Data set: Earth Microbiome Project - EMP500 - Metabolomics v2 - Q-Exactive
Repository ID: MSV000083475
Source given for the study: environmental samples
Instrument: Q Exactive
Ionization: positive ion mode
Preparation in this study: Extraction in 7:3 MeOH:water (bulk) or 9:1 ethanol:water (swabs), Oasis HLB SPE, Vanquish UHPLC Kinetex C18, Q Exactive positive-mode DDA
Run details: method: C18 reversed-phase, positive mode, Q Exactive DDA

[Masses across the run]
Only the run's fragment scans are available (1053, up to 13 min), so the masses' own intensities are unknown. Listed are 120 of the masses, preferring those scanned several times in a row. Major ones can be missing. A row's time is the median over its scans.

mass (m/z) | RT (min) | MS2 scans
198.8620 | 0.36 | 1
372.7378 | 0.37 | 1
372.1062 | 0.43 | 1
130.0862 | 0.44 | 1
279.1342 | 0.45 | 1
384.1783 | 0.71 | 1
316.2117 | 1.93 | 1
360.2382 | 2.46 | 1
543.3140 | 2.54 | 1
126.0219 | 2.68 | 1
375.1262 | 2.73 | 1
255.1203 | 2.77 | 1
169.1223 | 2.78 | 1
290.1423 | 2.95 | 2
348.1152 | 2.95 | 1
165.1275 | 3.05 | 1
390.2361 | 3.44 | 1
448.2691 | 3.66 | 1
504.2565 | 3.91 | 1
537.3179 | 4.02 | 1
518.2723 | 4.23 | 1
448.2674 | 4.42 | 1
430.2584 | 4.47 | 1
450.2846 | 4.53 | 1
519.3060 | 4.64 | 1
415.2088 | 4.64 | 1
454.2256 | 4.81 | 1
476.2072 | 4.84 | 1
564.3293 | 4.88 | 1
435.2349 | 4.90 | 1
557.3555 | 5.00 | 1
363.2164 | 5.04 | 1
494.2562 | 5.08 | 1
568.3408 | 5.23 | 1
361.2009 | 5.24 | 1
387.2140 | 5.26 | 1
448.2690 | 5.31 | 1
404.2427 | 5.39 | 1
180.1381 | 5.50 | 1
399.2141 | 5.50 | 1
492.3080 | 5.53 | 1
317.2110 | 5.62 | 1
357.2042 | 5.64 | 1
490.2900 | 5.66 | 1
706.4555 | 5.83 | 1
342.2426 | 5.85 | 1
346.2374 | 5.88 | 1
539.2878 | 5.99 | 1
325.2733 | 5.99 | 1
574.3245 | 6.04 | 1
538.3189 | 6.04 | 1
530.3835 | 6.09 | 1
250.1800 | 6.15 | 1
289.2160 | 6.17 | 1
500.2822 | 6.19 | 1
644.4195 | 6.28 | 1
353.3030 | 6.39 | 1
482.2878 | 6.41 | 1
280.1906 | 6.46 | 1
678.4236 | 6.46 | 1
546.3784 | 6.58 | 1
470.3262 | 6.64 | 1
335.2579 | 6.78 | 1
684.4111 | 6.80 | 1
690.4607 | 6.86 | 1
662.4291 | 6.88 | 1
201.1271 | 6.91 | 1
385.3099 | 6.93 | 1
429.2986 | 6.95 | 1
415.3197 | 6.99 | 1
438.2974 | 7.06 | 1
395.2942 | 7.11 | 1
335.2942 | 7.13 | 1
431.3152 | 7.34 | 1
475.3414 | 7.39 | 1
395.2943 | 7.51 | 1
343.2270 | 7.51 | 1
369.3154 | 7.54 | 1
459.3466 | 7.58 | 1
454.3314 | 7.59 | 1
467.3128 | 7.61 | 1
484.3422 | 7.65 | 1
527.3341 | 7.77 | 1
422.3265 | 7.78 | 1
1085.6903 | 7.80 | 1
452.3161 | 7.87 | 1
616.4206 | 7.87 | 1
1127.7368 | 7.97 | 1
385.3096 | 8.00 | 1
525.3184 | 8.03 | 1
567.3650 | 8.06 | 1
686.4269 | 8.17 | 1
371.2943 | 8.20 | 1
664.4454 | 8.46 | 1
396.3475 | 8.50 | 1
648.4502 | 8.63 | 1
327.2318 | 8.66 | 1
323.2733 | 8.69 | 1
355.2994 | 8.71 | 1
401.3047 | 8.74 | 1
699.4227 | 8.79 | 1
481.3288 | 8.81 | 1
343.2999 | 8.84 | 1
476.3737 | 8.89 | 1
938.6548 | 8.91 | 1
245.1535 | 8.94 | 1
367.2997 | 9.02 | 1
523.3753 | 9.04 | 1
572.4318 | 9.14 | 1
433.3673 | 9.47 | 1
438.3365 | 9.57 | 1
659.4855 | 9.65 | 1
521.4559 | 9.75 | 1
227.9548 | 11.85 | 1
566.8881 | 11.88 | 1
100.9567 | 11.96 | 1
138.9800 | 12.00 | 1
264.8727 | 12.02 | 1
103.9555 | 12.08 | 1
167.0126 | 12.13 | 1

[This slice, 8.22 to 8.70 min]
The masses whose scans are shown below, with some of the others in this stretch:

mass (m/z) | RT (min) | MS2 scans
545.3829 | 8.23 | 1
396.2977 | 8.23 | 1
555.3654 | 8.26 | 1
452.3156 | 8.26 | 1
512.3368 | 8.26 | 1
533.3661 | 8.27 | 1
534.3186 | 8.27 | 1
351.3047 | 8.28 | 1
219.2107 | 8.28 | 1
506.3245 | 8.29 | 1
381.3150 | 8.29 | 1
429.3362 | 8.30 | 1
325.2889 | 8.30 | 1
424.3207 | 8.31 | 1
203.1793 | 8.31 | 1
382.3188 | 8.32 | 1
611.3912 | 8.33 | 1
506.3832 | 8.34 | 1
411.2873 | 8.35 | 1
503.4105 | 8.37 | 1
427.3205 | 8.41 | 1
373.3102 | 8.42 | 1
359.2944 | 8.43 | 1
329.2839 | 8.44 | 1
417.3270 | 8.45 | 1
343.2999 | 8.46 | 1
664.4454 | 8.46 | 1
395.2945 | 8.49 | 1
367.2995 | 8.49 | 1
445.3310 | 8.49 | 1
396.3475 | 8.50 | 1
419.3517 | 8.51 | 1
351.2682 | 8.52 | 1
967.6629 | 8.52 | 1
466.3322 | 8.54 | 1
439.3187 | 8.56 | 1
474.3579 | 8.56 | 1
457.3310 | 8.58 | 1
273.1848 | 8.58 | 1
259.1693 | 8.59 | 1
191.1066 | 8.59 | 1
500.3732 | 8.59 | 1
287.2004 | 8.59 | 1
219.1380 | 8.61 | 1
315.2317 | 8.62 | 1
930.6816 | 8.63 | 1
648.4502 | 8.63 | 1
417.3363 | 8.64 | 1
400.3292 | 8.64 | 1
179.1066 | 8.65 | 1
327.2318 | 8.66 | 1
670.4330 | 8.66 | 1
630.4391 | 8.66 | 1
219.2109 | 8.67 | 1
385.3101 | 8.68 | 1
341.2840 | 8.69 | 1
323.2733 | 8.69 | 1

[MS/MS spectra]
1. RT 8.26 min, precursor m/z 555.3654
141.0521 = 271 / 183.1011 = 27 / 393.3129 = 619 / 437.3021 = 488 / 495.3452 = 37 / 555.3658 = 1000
Ion C32H52NaO6+, likely [M+Na]+ of C32H52O6; structure open. Confidence 0.98.
Possible structures for C32H52O6 [M+Na]+ (probability):
- 29% CCC(O)CC(=O)OC1CC2C3(C)CCC4C(C)(CC)CCCC4(C)C3CC(O)C2(C)C(C=O)C1C(C)=O
- 3% CCC(O)CC(=O)OC1CC2C(C)(CC1C(C)=O)C(OC(C)=O)CC1C3(C)CCCC(C)(C)C3CCC21C (in silico)
- 68% other
Annotated peaks:
- m/z 555.3658 precursor
- m/z 495.3452 C30H48NaO4+ loss of C2H4O2
- m/z 437.3021 C27H42NaO3+ loss of C5H10O3
- m/z 393.3129 C26H42NaO+ loss of C6H10O5
- m/z 183.1011 C10H15O3+
- m/z 141.0521 C5H10NaO3+

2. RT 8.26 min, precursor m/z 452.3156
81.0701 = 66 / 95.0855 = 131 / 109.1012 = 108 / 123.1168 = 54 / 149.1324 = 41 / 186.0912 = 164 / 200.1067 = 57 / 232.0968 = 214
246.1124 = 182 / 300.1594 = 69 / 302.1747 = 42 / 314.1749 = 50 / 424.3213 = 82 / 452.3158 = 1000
The ion is C29H42NO3+. Confidence 0.98.
Annotated peaks:
- m/z 452.3158 precursor
- m/z 424.3213 C28H42NO2+ loss of CO
- m/z 314.1749 C19H24NO3+ loss of C10H18
- m/z 302.1747 C18H24NO3+ loss of C11H18
- m/z 300.1594 C18H22NO3+ loss of C11H20
- m/z 246.1124 C14H16NO3+
- m/z 232.0968 C13H14NO3+
- m/z 200.1067 C13H14NO+
- m/z 186.0912 C12H12NO+
- m/z 149.1324 C11H17+
- m/z 109.1012 C8H13+
- m/z 95.0855 C7H11+
- m/z 81.0701 C6H9+

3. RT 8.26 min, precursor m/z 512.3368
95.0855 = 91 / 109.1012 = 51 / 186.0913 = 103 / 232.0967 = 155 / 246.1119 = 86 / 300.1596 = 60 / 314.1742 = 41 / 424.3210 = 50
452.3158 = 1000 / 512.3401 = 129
The ion is C31H46NO5+. Confidence 1.00.
Annotated peaks:
- m/z 512.3401 precursor
- m/z 452.3158 C29H42NO3+ loss of C2H4O2
- m/z 424.3210 C28H42NO2+ loss of C3H4O3
- m/z 314.1742 C19H24NO3+ loss of C12H22O2
- m/z 300.1596 C18H22NO3+
- m/z 246.1119 C14H16NO3+
- m/z 232.0967 C13H14NO3+
- m/z 186.0913 C12H12NO+
- m/z 109.1012 C8H13+
- m/z 95.0855 C7H11+

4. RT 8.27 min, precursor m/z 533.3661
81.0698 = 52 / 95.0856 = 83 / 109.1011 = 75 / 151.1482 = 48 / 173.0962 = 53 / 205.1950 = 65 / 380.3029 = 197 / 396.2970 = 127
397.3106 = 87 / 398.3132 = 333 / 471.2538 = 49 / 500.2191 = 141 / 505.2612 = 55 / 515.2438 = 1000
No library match. No confident formula. Small ions: 109.1011 C8H13+, 95.0856 C7H11+, 81.0698 C6H9+.

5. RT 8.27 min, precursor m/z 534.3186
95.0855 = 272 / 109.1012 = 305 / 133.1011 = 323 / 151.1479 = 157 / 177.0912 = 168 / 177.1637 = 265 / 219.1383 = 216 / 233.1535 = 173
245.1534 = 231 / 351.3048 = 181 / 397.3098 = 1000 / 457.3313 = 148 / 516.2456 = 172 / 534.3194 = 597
Ion C31H45NNaO5+, likely [M+Na]+ of C31H45NO5; structure open. Another ion of the same compound would help confirm this. Confidence 0.80.
Annotated peaks:
- m/z 534.3194 precursor
- m/z 457.3313 C29H45O4+ loss of C2NNaO
- m/z 397.3098 C27H41O2+ loss of C4H4NNaO3
- m/z 351.3048 C26H39+ loss of C5H6NNaO5
- m/z 245.1534 C16H21O2+
- m/z 233.1535 C15H21O2+
- m/z 219.1383 C14H19O2+
- m/z 177.1637 C13H21+
- m/z 177.0912 C11H13O2+
- m/z 151.1479 C11H19+
- m/z 109.1012 C8H13+
- m/z 95.0855 C7H11+

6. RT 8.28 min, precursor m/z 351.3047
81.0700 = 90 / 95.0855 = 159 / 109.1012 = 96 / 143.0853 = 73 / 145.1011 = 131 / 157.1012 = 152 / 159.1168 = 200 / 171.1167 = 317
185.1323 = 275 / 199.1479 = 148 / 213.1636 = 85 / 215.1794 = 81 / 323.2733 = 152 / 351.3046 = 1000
Best ion formula, uncertain: C26H39+. Confidence 0.83.
Annotated peaks:
- m/z 351.3046 precursor
- m/z 323.2733 C24H35+ loss of C2H4
- m/z 215.1794 C16H23+ loss of C10H16
- m/z 213.1636 C16H21+ loss of C10H18
- m/z 199.1479 C15H19+ loss of C11H20
- m/z 185.1323 C14H17+ loss of C12H22
- m/z 171.1167 C13H15+ loss of C13H24
- m/z 159.1168 C12H15+ loss of C14H24
- m/z 157.1012 C12H13+ loss of C14H26
- m/z 145.1011 C11H13+
- m/z 143.0853 C11H11+
- m/z 109.1012 C8H13+
- m/z 95.0855 C7H11+
- m/z 81.0700 C6H9+

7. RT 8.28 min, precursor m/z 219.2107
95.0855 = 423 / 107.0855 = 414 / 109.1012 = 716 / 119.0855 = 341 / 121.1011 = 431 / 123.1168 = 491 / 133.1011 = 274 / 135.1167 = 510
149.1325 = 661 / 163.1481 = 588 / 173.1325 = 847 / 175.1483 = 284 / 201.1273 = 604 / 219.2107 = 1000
The ion is C16H27+. Confidence 1.00.
Annotated peaks:
- m/z 219.2107 precursor
- m/z 175.1483 C13H19+ loss of C3H8
- m/z 163.1481 C12H19+ loss of C4H8
- m/z 149.1325 C11H17+ loss of C5H10
- m/z 119.0855 C9H11+ loss of C7H16
- m/z 109.1012 C8H13+ loss of C8H14
- m/z 107.0855 C8H11+ loss of C8H16
- m/z 95.0855 C7H11+ loss of C9H16

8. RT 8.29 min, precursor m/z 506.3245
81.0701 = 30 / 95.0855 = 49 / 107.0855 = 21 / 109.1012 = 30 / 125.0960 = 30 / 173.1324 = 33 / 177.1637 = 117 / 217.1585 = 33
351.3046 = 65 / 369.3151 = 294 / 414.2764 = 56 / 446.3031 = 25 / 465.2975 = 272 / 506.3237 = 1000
Best ion formula, uncertain: C30H45NNaO4+. Another ion of the same compound would help confirm this. Confidence 0.79.
Annotated peaks:
- m/z 506.3237 precursor
- m/z 465.2975 C28H42NaO4+ loss of C2H3N
- m/z 446.3031 C28H41NNaO2+ loss of C2H4O2
- m/z 414.2764 C27H37NNaO+ loss of C3H8O3
- m/z 369.3151 C26H41O+ loss of C4H4NNaO3
- m/z 351.3046 C26H39+ loss of C4H6NNaO4
- m/z 217.1585 C15H21O+
- m/z 177.1637 C13H21+
- m/z 173.1324 C13H17+
- m/z 125.0960 C8H13O+
- m/z 109.1012 C8H13+
- m/z 107.0855 C8H11+
- m/z 95.0855 C7H11+
- m/z 81.0701 C6H9+

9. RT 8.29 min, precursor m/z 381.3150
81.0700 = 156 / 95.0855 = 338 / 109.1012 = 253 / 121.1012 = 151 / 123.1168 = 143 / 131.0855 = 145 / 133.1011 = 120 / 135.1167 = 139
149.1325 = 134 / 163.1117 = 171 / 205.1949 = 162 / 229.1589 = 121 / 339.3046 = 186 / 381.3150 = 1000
The ion is C27H41O+. Confidence 1.00.
Annotated peaks:
- m/z 381.3150 precursor
- m/z 339.3046 C25H39+ loss of C2H2O
- m/z 229.1589 C16H21O+ loss of C11H20
- m/z 205.1949 C15H25+ loss of C12H16O
- m/z 163.1117 C11H15O+
- m/z 149.1325 C11H17+
- m/z 131.0855 C10H11+
- m/z 109.1012 C8H13+
- m/z 95.0855 C7H11+
- m/z 81.0700 C6H9+

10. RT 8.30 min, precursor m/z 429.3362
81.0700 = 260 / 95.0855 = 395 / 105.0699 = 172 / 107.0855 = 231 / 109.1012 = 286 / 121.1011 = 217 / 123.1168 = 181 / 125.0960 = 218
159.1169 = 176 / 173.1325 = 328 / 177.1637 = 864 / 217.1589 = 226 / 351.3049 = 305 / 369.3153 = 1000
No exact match. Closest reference: 2a-Acetoxy-3,22-stictandione, CC(=O)OC1CC2(C)C(CCC3(C)C2CCC2C4(C)CCC(C)(C)C(=O)C4CCC23C)C(C)(C)C1=O ([M+H]+ 499.3782), shifted by -70.0419 (-C4H6O). 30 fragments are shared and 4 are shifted. Likely C28H44O3, observed as [M+H]+. The formula is firmer than the structure.
Annotated peaks:
- m/z 369.3153 C26H41O+ loss of C2H4O2
- m/z 351.3049 C26H39+ loss of C2H6O3
- m/z 177.1637 C13H21+
- m/z 173.1325 C13H17+
- m/z 159.1169 C12H15+
- m/z 125.0960 C8H13O+
- m/z 109.1012 C8H13+
- m/z 107.0855 C8H11+
- m/z 105.0699 C8H9+
- m/z 95.0855 C7H11+
- m/z 81.0700 C6H9+

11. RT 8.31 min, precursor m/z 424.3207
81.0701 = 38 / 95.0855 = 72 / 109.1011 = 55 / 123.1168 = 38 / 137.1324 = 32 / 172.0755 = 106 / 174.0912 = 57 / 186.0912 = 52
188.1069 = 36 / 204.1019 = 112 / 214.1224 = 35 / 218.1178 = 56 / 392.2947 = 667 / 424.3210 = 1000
Ion C28H42NO2+, likely [M+H]+ of C28H41NO2; structure open. Confidence 0.82.
Annotated peaks:
- m/z 424.3210 precursor
- m/z 392.2947 C27H38NO+ loss of CH4O
- m/z 218.1178 C13H16NO2+
- m/z 214.1224 C14H16NO+
- m/z 204.1019 C12H14NO2+
- m/z 188.1069 C12H14NO+
- m/z 186.0912 C12H12NO+
- m/z 174.0912 C11H12NO+
- m/z 172.0755 C11H10NO+
- m/z 137.1324 C10H17+
- m/z 109.1011 C8H13+
- m/z 95.0855 C7H11+
- m/z 81.0701 C6H9+

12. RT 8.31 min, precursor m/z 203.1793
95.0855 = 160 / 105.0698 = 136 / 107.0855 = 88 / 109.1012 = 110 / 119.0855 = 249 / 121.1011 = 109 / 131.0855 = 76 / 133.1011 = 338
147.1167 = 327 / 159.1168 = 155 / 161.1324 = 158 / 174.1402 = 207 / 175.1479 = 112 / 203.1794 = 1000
The ion is C15H23+. Confidence 1.00.
Annotated peaks:
- m/z 203.1794 precursor
- m/z 175.1479 C13H19+ loss of C2H4
- m/z 174.1402 C13H18+•
- m/z 161.1324 C12H17+ loss of C3H6
- m/z 159.1168 C12H15+ loss of C3H8
- m/z 147.1167 C11H15+ loss of C4H8
- m/z 131.0855 C10H11+ loss of C5H12
- m/z 119.0855 C9H11+ loss of C6H12
- m/z 109.1012 C8H13+ loss of C7H10
- m/z 107.0855 C8H11+ loss of C7H12
- m/z 105.0698 C8H9+ loss of C7H14
- m/z 95.0855 C7H11+ loss of C8H12

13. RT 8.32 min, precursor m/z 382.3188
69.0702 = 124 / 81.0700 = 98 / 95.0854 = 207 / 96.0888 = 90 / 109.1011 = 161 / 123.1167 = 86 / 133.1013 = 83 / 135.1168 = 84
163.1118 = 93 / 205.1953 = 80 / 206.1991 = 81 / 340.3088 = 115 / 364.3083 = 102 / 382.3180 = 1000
The ion is C27H41O+. The selected precursor is its M+1 isotope peak. Confidence 0.94.

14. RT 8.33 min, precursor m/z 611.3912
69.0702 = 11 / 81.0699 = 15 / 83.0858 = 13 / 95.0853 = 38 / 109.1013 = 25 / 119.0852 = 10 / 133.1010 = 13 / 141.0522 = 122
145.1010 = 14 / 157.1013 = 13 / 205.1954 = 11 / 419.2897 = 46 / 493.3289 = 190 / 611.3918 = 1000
Best ion formula, uncertain: C35H56NaO7+. Confidence 0.75.
Annotated peaks:
- m/z 611.3918 precursor
- m/z 493.3289 C30H46NaO4+ loss of C5H10O3
- m/z 205.1954 C15H25+
- m/z 157.1013 C12H13+
- m/z 145.1010 C11H13+
- m/z 141.0522 C5H10NaO3+
- m/z 119.0852 C9H11+
- m/z 109.1013 C8H13+
- m/z 95.0853 C7H11+
- m/z 83.0858 C6H11+
- m/z 81.0699 C6H9+
- m/z 69.0702 C5H9+

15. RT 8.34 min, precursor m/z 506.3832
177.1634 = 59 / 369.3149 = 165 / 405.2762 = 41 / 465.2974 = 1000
Best ion formula, uncertain: C30H52NO5+. Some main peaks are unassigned, so the spectrum may be mixed.

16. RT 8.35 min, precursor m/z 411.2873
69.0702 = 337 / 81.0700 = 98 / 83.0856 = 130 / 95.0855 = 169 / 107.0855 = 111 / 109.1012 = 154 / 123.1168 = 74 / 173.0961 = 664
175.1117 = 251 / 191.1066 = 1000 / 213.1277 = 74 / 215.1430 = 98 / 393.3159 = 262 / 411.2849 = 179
Best ion formula, uncertain: C25H40NaO3+. Another ion of the same compound would help confirm this. Confidence 0.88.
Annotated peaks:
- m/z 411.2849 precursor
- m/z 215.1430 C15H19O+ loss of C10H21NaO2
- m/z 213.1277 C15H17O+
- m/z 191.1066 C12H15O2+
- m/z 175.1117 C12H15O+
- m/z 173.0961 C12H13O+
- m/z 109.1012 C8H13+
- m/z 107.0855 C8H11+
- m/z 95.0855 C7H11+
- m/z 83.0856 C6H11+
- m/z 81.0700 C6H9+
- m/z 69.0702 C5H9+

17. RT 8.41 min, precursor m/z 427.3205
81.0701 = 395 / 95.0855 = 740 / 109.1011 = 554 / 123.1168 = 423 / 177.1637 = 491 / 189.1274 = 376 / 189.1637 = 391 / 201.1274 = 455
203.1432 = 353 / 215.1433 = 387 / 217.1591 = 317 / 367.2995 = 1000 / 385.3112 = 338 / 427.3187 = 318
The ion is C28H43O3+. Confidence 0.99.
Annotated peaks:
- m/z 427.3187 precursor
- m/z 367.2995 C26H39O+ loss of C2H4O2
- m/z 217.1591 C15H21O+
- m/z 215.1433 C15H19O+
- m/z 203.1432 C14H19O+
- m/z 201.1274 C14H17O+
- m/z 189.1637 C14H21+
- m/z 189.1274 C13H17O+
- m/z 177.1637 C13H21+
- m/z 109.1011 C8H13+
- m/z 95.0855 C7H11+
- m/z 81.0701 C6H9+

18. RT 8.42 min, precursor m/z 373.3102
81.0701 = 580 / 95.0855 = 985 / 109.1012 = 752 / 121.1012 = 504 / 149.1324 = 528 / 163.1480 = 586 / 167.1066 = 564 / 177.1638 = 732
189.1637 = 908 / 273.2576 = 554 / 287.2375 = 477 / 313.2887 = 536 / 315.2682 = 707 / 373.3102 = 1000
The ion is C25H41O2+. Confidence 0.99.
Annotated peaks:
- m/z 373.3102 precursor
- m/z 315.2682 C22H35O+ loss of C3H6O
- m/z 313.2887 C23H37+ loss of C2H4O2
- m/z 287.2375 C20H31O+ loss of C5H10O
- m/z 273.2576 C20H33+ loss of C5H8O2
- m/z 189.1637 C14H21+ loss of C11H20O2
- m/z 177.1638 C13H21+ loss of C12H20O2
- m/z 167.1066 C10H15O2+
- m/z 163.1480 C12H19+
- m/z 149.1324 C11H17+
- m/z 109.1012 C8H13+
- m/z 95.0855 C7H11+
- m/z 81.0701 C6H9+

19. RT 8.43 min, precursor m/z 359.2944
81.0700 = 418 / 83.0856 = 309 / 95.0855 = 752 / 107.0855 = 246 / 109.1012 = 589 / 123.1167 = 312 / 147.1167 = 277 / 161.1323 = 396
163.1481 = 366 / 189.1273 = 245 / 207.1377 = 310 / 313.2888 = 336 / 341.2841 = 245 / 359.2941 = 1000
The ion is C24H39O2+. Confidence 1.00.
Annotated peaks:
- m/z 359.2941 precursor
- m/z 341.2841 C24H37O+ loss of H2O
- m/z 313.2888 C23H37+ loss of CH2O2
- m/z 207.1377 C13H19O2+ loss of C11H20
- m/z 189.1273 C13H17O+ loss of C11H22O
- m/z 163.1481 C12H19+ loss of C12H20O2
- m/z 161.1323 C12H17+ loss of C12H22O2
- m/z 147.1167 C11H15+
- m/z 109.1012 C8H13+
- m/z 107.0855 C8H11+
- m/z 95.0855 C7H11+
- m/z 83.0856 C6H11+
- m/z 81.0700 C6H9+

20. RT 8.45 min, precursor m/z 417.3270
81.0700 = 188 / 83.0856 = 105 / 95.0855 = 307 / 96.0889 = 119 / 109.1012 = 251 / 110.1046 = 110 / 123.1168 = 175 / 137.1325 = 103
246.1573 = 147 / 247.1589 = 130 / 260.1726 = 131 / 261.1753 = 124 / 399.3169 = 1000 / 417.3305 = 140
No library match. No confident formula. Precursor loses H2O to 399.3169. Small ions: 137.1325 C10H17+, 109.1012 C8H13+, 95.0855 C7H11+, 83.0856 C6H11+, 81.0700 C6H9+.

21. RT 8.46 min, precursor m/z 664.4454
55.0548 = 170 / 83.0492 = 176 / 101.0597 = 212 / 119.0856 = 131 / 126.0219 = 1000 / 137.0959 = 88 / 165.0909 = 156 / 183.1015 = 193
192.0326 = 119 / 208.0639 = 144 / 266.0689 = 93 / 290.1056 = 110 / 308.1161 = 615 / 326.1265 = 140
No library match. No confident formula. Small ions: 165.0909 C10H13O2+, 137.0959 C9H13O+, 119.0856 C9H11+, 101.0597 C5H9O2+, 83.0492 C5H7O+.

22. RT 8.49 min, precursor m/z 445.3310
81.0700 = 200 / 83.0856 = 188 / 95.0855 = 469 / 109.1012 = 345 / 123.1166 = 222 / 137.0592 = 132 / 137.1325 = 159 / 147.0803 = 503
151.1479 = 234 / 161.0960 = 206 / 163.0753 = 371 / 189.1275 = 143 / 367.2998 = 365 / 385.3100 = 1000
The ion is C28H45O4+. Confidence 1.00.
Annotated peaks:
- m/z 385.3100 C26H41O2+ loss of C2H4O2
- m/z 367.2998 C26H39O+ loss of C2H6O3
- m/z 189.1275 C13H17O+
- m/z 163.0753 C10H11O2+
- m/z 161.0960 C11H13O+
- m/z 151.1479 C11H19+
- m/z 147.0803 C10H11O+
- m/z 137.1325 C10H17+
- m/z 137.0592 C8H9O2+
- m/z 109.1012 C8H13+
- m/z 95.0855 C7H11+
- m/z 83.0856 C6H11+
- m/z 81.0700 C6H9+

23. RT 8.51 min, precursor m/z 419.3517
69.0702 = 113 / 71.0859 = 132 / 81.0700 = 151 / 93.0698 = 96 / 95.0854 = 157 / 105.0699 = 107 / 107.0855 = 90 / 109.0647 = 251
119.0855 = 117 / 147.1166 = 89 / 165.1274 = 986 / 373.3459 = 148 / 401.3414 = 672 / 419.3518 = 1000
The ion is C27H47O3+. Confidence 0.99.
Annotated peaks:
- m/z 419.3518 precursor
- m/z 401.3414 C27H45O2+ loss of H2O
- m/z 373.3459 C26H45O+ loss of CH2O2
- m/z 165.1274 C11H17O+
- m/z 147.1166 C11H15+
- m/z 119.0855 C9H11+
- m/z 109.0647 C7H9O+
- m/z 107.0855 C8H11+
- m/z 105.0699 C8H9+
- m/z 95.0854 C7H11+
- m/z 93.0698 C7H9+
- m/z 81.0700 C6H9+
- m/z 71.0859 C5H11+
- m/z 69.0702 C5H9+

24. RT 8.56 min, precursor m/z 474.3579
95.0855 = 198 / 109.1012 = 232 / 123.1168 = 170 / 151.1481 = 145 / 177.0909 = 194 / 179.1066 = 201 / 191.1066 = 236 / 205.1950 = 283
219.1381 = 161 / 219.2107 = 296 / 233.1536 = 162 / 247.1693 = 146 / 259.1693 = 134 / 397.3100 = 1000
The ion is C29H48NO4+. Confidence 1.00.
Annotated peaks:
- m/z 397.3100 C27H41O2+ loss of C2H7NO2
- m/z 259.1693 C17H23O2+
- m/z 247.1693 C16H23O2+
- m/z 233.1536 C15H21O2+
- m/z 219.2107 C16H27+
- m/z 219.1381 C14H19O2+
- m/z 205.1950 C15H25+
- m/z 191.1066 C12H15O2+
- m/z 179.1066 C11H15O2+
- m/z 177.0909 C11H13O2+
- m/z 151.1481 C11H19+
- m/z 109.1012 C8H13+
- m/z 95.0855 C7H11+

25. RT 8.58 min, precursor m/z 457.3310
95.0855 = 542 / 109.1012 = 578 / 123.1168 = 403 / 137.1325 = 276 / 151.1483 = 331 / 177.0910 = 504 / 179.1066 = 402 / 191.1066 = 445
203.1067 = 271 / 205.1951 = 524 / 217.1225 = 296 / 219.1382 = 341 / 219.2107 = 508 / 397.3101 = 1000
The ion is C29H45O4+. Confidence 0.99.
Annotated peaks:
- m/z 397.3101 C27H41O2+ loss of C2H4O2
- m/z 219.2107 C16H27+
- m/z 219.1382 C14H19O2+
- m/z 217.1225 C14H17O2+
- m/z 205.1951 C15H25+
- m/z 203.1067 C13H15O2+
- m/z 191.1066 C12H15O2+
- m/z 179.1066 C11H15O2+
- m/z 177.0910 C11H13O2+
- m/z 151.1483 C11H19+
- m/z 137.1325 C10H17+
- m/z 109.1012 C8H13+
- m/z 95.0855 C7H11+

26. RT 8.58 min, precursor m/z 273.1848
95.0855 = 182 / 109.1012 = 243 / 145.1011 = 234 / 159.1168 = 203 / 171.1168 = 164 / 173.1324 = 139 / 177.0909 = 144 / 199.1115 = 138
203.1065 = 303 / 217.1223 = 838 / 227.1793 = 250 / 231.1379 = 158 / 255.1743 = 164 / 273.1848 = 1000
The ion is C18H25O2+. Confidence 0.99.
Annotated peaks:
- m/z 273.1848 precursor
- m/z 255.1743 C18H23O+ loss of H2O
- m/z 231.1379 C15H19O2+ loss of C3H6
- m/z 227.1793 C17H23+ loss of CH2O2
- m/z 217.1223 C14H17O2+ loss of C4H8
- m/z 203.1065 C13H15O2+ loss of C5H10
- m/z 199.1115 C14H15O+ loss of C4H10O
- m/z 177.0909 C11H13O2+ loss of C7H12
- m/z 173.1324 C13H17+ loss of C5H8O2
- m/z 171.1168 C13H15+ loss of C5H10O2
- m/z 159.1168 C12H15+ loss of C6H10O2
- m/z 145.1011 C11H13+ loss of C7H12O2
- m/z 109.1012 C8H13+ loss of C10H12O2
- m/z 95.0855 C7H11+ loss of C11H14O2

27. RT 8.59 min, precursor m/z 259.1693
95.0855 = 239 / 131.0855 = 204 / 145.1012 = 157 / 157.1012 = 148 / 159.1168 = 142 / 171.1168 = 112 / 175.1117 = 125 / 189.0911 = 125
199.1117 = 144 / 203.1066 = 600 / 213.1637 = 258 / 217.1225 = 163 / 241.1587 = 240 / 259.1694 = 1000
The ion is C17H23O2+. Confidence 1.00.
Annotated peaks:
- m/z 259.1694 precursor
- m/z 241.1587 C17H21O+ loss of H2O
- m/z 217.1225 C14H17O2+ loss of C3H6
- m/z 213.1637 C16H21+ loss of CH2O2
- m/z 203.1066 C13H15O2+ loss of C4H8
- m/z 199.1117 C14H15O+ loss of C3H8O
- m/z 189.0911 C12H13O2+ loss of C5H10
- m/z 175.1117 C12H15O+ loss of C5H8O
- m/z 171.1168 C13H15+ loss of C4H8O2
- m/z 159.1168 C12H15+ loss of C5H8O2
- m/z 157.1012 C12H13+ loss of C5H10O2
- m/z 145.1012 C11H13+ loss of C6H10O2
- m/z 131.0855 C10H11+ loss of C7H12O2
- m/z 95.0855 C7H11+ loss of C10H12O2

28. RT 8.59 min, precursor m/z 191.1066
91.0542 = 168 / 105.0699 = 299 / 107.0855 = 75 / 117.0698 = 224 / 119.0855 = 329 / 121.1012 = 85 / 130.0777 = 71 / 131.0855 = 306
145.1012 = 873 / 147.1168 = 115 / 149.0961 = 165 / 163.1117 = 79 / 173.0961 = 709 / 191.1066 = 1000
The ion is C12H15O2+. Confidence 1.00.
Annotated peaks:
- m/z 191.1066 precursor
- m/z 173.0961 C12H13O+ loss of H2O
- m/z 163.1117 C11H15O+ loss of CO
- m/z 149.0961 C10H13O+ loss of C2H2O
- m/z 147.1168 C11H15+ loss of CO2
- m/z 145.1012 C11H13+ loss of CH2O2
- m/z 131.0855 C10H11+ loss of C2H4O2
- m/z 119.0855 C9H11+ loss of C3H4O2
- m/z 117.0698 C9H9+ loss of C3H6O2
- m/z 107.0855 C8H11+ loss of C4H4O2
- m/z 105.0699 C8H9+ loss of C4H6O2
- m/z 91.0542 C7H7+ loss of C5H8O2

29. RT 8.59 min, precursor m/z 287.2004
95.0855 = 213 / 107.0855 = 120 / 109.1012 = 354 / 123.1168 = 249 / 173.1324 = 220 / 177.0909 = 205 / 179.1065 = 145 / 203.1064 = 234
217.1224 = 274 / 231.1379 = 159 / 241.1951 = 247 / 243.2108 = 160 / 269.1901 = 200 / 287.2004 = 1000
The ion is C19H27O2+. Confidence 1.00.
Annotated peaks:
- m/z 287.2004 precursor
- m/z 269.1901 C19H25O+ loss of H2O
- m/z 243.2108 C18H27+ loss of CO2
- m/z 241.1951 C18H25+ loss of CH2O2
- m/z 231.1379 C15H19O2+ loss of C4H8
- m/z 217.1224 C14H17O2+ loss of C5H10
- m/z 203.1064 C13H15O2+ loss of C6H12
- m/z 179.1065 C11H15O2+ loss of C8H12
- m/z 177.0909 C11H13O2+ loss of C8H14
- m/z 173.1324 C13H17+ loss of C6H10O2
- m/z 109.1012 C8H13+ loss of C11H14O2
- m/z 107.0855 C8H11+ loss of C11H16O2
- m/z 95.0855 C7H11+ loss of C12H16O2

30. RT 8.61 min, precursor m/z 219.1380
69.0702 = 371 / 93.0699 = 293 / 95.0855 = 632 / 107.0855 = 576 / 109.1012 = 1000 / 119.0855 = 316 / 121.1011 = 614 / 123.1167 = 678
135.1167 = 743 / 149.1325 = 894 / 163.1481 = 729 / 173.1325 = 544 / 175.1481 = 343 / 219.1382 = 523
The ion is C14H19O2+. Confidence 1.00.
Annotated peaks:
- m/z 219.1382 precursor
- m/z 175.1481 C13H19+ loss of CO2
- m/z 173.1325 C13H17+ loss of CH2O2
- m/z 163.1481 C12H19+ loss of C2O2
- m/z 149.1325 C11H17+ loss of C3H2O2
- m/z 119.0855 C9H11+ loss of C5H8O2
- m/z 109.1012 C8H13+ loss of C6H6O2
- m/z 107.0855 C8H11+ loss of C6H8O2
- m/z 95.0855 C7H11+ loss of C7H8O2
- m/z 93.0699 C7H9+ loss of C7H10O2
- m/z 69.0702 C5H9+ loss of C9H10O2

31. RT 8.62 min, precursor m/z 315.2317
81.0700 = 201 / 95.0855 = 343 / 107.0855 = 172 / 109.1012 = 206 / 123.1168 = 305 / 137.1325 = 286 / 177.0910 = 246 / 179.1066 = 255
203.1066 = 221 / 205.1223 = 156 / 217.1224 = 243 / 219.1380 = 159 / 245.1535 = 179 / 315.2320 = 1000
The ion is C21H31O2+. Confidence 1.00.
Annotated peaks:
- m/z 315.2320 precursor
- m/z 245.1535 C16H21O2+ loss of C5H10
- m/z 219.1380 C14H19O2+ loss of C7H12
- m/z 217.1224 C14H17O2+ loss of C7H14
- m/z 205.1223 C13H17O2+ loss of C8H14
- m/z 203.1066 C13H15O2+ loss of C8H16
- m/z 179.1066 C11H15O2+ loss of C10H16
- m/z 177.0910 C11H13O2+ loss of C10H18
- m/z 137.1325 C10H17+ loss of C11H14O2
- m/z 109.1012 C8H13+
- m/z 107.0855 C8H11+
- m/z 95.0855 C7H11+
- m/z 81.0700 C6H9+

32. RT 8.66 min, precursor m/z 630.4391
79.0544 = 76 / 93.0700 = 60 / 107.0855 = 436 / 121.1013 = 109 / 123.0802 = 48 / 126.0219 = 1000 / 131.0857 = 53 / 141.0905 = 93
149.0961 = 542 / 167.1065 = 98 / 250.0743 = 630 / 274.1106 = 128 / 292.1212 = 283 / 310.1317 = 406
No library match. Ranked ion formulas (unconfirmed): C34H64NO7S+, score 0.83. Under C34H64NO7S+: assigned product ions: 310.1317 C12H24NO6S+, 292.1212 C12H22NO5S+, 274.1106 C12H20NO4S+, 250.0743 C9H16NO5S+, 167.1065 C10H15O2+, 149.0961 C10H13O+, 141.0905 C8H13O2+, 131.0857 C10H11+, 126.0219 C2H8NO3S+, 123.0802 C8H11O+, 107.0855 C8H11+, 93.0700 C7H9+, 79.0544 C6H7+.

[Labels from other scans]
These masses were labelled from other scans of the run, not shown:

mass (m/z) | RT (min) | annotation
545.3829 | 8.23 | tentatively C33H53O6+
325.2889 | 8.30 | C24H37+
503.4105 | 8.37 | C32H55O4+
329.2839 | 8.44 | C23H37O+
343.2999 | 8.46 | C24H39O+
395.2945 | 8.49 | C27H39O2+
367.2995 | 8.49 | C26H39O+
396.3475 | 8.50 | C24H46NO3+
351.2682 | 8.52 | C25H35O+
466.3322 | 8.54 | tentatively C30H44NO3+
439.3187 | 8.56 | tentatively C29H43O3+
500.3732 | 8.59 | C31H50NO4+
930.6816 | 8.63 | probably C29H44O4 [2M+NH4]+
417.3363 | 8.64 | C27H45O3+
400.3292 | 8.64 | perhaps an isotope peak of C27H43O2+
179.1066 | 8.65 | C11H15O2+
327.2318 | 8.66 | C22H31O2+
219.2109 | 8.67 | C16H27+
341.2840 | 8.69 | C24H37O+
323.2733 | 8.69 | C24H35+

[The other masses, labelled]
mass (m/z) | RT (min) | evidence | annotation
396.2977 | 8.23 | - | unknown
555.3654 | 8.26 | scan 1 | probably C32H52O6 [M+Na]+
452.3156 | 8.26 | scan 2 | C29H42NO3+
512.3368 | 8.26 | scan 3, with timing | probably [M+H]+ of the molecule that gives 534.3186 (C31H45NO5)
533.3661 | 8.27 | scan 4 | unknown
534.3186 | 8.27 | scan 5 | probably C31H45NO5 [M+Na]+
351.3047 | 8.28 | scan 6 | tentatively C26H39+
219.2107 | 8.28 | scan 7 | C16H27+
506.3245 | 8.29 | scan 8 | tentatively C30H45NNaO4+
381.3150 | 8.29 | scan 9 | C27H41O+
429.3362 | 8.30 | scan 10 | probably C28H44O3 [M+H]+
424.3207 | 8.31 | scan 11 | probably C28H41NO2 [M+H]+
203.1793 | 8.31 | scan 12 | C15H23+
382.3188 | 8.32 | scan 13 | perhaps an isotope peak of C27H41O+
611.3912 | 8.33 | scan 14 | tentatively C35H56NaO7+
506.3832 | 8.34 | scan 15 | tentatively C30H52NO5+ (the spectrum may be mixed)
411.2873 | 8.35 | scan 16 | tentatively C25H40NaO3+
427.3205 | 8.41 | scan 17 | C28H43O3+
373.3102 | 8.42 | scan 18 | C25H41O2+
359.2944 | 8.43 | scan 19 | C24H39O2+
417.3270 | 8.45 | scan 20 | unknown
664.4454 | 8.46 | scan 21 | unknown
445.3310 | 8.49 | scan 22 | C28H45O4+
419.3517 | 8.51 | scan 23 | C27H47O3+
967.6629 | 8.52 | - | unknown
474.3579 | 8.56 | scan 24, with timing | probably [M+NH4]+ of the molecule that gives 930.6816 (C29H44O4)
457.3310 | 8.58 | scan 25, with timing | probably [M+H]+ of the molecule that gives 930.6816 (C29H44O4)
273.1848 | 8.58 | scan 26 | C18H25O2+
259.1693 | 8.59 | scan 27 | C17H23O2+
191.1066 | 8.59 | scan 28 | C12H15O2+
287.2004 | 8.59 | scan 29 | C19H27O2+
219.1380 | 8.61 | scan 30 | C14H19O2+
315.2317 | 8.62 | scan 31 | C21H31O2+
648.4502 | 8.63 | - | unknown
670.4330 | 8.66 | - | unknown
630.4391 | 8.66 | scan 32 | unknown
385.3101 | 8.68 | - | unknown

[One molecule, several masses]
- At 8.27 min, 2 masses probably come from one molecule, C31H45NO5: 534.3186 [M+Na]+ and 512.3368 [M+H]+.
- At 8.63 min, 3 masses probably come from one molecule, C29H44O4: 930.6816 [2M+NH4]+, 457.3310 [M+H]+ and 474.3579 [M+NH4]+.